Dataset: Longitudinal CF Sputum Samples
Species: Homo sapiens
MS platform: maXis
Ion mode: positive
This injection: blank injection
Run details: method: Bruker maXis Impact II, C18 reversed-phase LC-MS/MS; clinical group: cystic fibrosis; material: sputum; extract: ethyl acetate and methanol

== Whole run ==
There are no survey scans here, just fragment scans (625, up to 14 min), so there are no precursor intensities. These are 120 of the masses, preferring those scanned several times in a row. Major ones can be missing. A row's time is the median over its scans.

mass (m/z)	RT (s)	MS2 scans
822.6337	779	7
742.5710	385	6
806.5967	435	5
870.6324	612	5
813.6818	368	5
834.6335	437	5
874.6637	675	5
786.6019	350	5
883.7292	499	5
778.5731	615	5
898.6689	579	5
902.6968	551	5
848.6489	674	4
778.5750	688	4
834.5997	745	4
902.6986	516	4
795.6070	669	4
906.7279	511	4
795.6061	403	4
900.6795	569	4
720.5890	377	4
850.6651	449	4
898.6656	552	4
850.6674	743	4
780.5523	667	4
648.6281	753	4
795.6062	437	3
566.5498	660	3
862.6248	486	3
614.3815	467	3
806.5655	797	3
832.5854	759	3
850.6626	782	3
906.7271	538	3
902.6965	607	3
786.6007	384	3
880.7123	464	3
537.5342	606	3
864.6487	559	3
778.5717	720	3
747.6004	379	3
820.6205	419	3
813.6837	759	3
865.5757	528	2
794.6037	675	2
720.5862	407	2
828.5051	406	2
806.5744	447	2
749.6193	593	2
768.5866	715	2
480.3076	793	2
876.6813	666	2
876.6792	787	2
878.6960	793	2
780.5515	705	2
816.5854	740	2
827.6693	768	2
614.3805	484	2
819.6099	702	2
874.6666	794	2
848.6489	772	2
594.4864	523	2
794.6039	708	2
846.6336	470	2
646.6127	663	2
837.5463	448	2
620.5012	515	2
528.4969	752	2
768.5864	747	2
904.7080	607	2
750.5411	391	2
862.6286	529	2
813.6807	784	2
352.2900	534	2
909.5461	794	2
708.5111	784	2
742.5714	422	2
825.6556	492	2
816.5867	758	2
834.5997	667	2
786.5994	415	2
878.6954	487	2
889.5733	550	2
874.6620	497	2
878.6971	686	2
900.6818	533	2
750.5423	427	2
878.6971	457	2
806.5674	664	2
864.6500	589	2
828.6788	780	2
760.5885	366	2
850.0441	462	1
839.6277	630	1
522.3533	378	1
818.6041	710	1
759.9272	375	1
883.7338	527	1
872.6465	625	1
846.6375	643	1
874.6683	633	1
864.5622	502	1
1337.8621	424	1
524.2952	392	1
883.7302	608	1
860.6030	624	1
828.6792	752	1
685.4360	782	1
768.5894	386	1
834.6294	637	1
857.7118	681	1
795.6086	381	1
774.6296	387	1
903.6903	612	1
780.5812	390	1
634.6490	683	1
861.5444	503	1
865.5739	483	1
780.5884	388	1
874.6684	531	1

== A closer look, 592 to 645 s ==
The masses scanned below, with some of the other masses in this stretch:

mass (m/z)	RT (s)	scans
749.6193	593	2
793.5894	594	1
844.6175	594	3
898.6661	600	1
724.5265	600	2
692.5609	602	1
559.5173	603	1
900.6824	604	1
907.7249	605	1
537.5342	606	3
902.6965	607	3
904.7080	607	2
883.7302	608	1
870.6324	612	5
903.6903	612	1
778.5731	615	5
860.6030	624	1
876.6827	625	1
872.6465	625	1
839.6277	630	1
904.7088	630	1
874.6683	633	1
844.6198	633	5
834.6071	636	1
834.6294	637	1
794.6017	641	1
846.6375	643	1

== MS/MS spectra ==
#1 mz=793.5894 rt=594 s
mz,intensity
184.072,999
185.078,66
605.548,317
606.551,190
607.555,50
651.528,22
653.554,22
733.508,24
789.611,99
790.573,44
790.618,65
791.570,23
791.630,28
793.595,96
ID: A weak lead: PC O-38:6, C46H82NO7P, [M+H]+. The selected precursor is its M+1 isotope peak.

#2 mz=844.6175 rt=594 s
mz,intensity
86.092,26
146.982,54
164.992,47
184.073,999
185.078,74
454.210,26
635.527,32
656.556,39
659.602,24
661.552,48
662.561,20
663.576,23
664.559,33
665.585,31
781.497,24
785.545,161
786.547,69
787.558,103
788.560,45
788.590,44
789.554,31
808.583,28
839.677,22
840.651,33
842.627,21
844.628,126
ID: Mass differences fit C3H9N to 785.545. Assigned product ions: 787.558 C45H81NaO7P+, 785.545 C45H79NaO7P+. Ion formula probably C48H88NNaO7P+.

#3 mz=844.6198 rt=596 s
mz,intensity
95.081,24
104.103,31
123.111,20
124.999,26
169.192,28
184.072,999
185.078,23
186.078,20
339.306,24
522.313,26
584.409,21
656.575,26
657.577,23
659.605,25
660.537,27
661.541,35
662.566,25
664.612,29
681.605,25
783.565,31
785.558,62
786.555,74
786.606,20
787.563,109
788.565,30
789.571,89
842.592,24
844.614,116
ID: Peaks explained: 789.571 C47H82O7P+, 787.563 C47H80O7P+. ether phosphatidylcholine; PC O-42:8; C50H86NO7P; [M+H]+.

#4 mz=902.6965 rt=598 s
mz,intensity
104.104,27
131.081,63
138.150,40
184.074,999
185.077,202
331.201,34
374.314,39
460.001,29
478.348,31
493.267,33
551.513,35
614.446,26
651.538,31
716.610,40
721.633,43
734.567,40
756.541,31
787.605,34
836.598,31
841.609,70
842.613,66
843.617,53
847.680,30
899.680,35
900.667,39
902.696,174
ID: Ion formula probably C54H97NO7P+.

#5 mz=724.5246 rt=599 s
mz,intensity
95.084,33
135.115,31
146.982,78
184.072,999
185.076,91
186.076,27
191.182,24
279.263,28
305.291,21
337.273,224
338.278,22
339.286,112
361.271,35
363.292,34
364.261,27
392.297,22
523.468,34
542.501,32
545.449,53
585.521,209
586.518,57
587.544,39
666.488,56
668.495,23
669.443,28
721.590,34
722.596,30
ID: Ion formula C41H75NO7P+; adduct and structure open.

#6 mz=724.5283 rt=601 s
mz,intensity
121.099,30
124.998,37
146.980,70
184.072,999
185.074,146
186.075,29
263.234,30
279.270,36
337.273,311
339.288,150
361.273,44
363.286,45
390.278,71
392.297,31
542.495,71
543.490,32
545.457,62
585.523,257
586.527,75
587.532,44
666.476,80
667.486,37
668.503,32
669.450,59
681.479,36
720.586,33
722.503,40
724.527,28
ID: Ion formula C41H75NO7P+; adduct and structure open.

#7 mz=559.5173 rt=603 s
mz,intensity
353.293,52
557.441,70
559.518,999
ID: Ion formula probably C34H68N2NaO2+. This ion alone may not settle the call.

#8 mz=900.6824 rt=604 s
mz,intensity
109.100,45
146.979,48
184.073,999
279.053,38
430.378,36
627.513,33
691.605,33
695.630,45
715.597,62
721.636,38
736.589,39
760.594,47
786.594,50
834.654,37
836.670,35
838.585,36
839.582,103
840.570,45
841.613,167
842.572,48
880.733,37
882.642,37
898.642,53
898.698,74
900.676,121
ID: Mass differences fit C3H9N to 841.613. A weak lead: PC O-46:8, C54H94NO7P, [M+H]+. This scan alone may not settle the call.

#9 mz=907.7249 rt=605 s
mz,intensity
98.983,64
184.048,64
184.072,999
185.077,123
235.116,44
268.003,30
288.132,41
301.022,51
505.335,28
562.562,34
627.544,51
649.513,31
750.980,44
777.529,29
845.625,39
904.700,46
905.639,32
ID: A weak lead: PC O-46:5, C54H100NO7P, [M+H]+. The selected precursor is its M+1 isotope peak.

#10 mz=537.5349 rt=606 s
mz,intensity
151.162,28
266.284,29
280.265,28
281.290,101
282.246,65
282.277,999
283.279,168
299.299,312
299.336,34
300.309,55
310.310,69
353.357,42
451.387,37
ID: Tentatively N-[2-(hexadecanoylamino)ethyl]hexadecanamide, CCCCCCCCCCCCCCCC(=O)NCCNC(=O)CCCCCCCCCCCCCCC or a related isomer (C34H68N2O2, [M+H]+). Likely class: Fatty Acyls. This scan alone may not settle the call.

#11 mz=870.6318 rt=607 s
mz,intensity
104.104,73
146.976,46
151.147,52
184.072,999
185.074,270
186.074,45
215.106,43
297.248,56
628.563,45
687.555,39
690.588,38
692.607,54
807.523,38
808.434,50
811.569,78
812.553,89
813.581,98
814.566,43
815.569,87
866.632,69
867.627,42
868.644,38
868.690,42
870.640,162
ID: A weak lead: PC 44:7, C52H90NO8P, [M+H-H2O]+. This scan alone may not settle the call.

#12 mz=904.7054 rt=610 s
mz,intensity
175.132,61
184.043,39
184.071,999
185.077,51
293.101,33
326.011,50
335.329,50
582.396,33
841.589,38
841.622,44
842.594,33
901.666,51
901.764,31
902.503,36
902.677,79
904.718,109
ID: Assigned product ions: 335.329 C23H43O+, 175.132 C9H19O3+. Ion C54H99NO7P+, likely [M+H]+ of C54H98NO7P; structure open.

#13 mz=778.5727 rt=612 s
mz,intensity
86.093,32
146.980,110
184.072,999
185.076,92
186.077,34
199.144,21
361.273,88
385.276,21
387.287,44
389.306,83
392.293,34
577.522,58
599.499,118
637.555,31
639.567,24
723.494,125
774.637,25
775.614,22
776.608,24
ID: Ion C45H81NO7P+, likely [M+H]+ of C45H80NO7P; structure open.

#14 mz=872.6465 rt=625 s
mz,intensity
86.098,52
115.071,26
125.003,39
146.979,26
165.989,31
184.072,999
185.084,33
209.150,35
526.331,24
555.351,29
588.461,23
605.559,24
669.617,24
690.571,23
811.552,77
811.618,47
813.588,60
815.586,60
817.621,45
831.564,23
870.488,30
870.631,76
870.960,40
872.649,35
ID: Ion C52H91NO7P+, likely [M+H]+ of C52H90NO7P; structure open. This scan alone may not settle the call.

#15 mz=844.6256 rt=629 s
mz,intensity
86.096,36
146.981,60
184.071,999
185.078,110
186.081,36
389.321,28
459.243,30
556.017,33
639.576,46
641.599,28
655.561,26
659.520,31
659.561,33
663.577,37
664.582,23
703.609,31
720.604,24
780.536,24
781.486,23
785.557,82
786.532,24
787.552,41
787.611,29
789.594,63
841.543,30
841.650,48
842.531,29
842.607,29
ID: Ion formula probably C48H88NNaO7P+. This scan alone may not settle the call.

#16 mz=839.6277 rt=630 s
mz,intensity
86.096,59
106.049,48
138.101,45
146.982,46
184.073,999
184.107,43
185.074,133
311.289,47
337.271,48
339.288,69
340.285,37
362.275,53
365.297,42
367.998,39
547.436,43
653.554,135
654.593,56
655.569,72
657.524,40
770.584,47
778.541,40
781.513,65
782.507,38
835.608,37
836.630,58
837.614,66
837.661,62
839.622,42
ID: Ion formula probably C47H88N2O8P+.

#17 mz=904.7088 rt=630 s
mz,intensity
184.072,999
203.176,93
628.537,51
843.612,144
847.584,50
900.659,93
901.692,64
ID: Ion C54H99NO7P+, likely [M+H]+ of C54H98NO7P; structure open.

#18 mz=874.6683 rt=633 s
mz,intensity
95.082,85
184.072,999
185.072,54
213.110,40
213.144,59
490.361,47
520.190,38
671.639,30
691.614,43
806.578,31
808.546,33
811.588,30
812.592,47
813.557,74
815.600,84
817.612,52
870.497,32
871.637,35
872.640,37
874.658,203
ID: Likely the lipid PC O-44:7 (C52H92NO7P, [M+H]+). This scan alone may not settle the call.

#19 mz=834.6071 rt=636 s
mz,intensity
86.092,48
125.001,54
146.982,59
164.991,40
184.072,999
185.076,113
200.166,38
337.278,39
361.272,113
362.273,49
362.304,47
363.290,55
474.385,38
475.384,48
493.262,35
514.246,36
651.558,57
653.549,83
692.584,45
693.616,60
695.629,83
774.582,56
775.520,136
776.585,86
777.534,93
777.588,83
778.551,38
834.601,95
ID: Ion C48H85NO8P+, likely [M+H]+ of C48H84NO8P; structure open. This scan alone may not settle the call.

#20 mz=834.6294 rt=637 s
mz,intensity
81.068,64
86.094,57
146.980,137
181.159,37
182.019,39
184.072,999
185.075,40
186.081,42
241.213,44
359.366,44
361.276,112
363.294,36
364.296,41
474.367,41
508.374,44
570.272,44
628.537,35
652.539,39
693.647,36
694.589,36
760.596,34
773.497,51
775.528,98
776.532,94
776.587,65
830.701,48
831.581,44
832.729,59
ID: Ion C49H89NO7P+, likely [M+H]+ of C49H88NO7P; structure open. This scan alone may not settle the call.

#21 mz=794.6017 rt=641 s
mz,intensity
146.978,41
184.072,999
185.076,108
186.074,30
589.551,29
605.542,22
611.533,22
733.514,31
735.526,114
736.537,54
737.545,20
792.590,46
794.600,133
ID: Mass differences fit C3H9N to 735.526. A weak lead: PC O-38:5, C46H84NO7P, [M+H]+. This scan alone may not settle the call.

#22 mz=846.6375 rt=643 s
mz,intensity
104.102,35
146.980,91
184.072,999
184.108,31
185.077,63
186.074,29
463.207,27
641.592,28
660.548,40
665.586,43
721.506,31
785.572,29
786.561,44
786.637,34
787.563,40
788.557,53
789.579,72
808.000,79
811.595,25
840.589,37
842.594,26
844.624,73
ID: A weak lead: PC O-42:7, C50H88NO7P, [M+H]+. This scan alone may not settle the call.

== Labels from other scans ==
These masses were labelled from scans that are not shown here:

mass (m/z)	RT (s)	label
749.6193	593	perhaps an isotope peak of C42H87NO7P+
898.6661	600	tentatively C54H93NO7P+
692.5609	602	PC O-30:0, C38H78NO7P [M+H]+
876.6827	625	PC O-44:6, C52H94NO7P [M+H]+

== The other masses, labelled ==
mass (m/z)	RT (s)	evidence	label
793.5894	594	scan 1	perhaps an isotope peak of C46H83NO7P+
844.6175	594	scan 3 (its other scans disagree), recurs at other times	PC O-42:8, C50H86NO7P [M+H]+ (perhaps background, or a peak's tail)
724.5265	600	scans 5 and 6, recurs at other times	C41H75NO7P+ (perhaps background, or a peak's tail)
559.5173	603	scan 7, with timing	probably [M+Na]+ of the molecule that gives 537.5342 (tentatively N-[2-(hexadecanoylamino)ethyl]hexadecanamide or an isomer), usually a lab contaminant
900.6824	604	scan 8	tentatively PC O-46:8, C54H94NO7P [M+H]+
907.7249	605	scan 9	perhaps an isotope peak of C54H101NO7P+
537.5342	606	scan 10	tentatively N-[2-(hexadecanoylamino)ethyl]hexadecanamide or an isomer, C34H68N2O2 [M+H]+, usually a lab contaminant
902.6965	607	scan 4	tentatively C54H97NO7P+
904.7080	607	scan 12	probably C54H98NO7P [M+H]+
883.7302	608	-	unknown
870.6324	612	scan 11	tentatively PC 44:7, C52H90NO8P [M+H-H2O]+
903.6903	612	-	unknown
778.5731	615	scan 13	probably C45H80NO7P [M+H]+
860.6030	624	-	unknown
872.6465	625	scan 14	probably C52H90NO7P [M+H]+
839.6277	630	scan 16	tentatively C47H88N2O8P+
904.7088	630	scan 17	probably C54H98NO7P [M+H]+
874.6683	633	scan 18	likely PC O-44:7, C52H92NO7P [M+H]+
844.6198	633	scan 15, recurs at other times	tentatively C48H88NNaO7P+ (perhaps background, or a peak's tail)
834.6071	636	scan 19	probably C48H84NO8P [M+H]+
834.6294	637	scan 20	probably C49H88NO7P [M+H]+
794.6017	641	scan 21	tentatively PC O-38:5, C46H84NO7P [M+H]+
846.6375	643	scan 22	tentatively PC O-42:7, C50H88NO7P [M+H]+

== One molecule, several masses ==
- At 606 s, 2 masses probably come from one molecule, tentatively N-[2-(hexadecanoylamino)ethyl]hexadecanamide or an isomer (C34H68N2O2), usually a lab contaminant: 537.5342 [M+H]+ and 559.5173 [M+Na]+.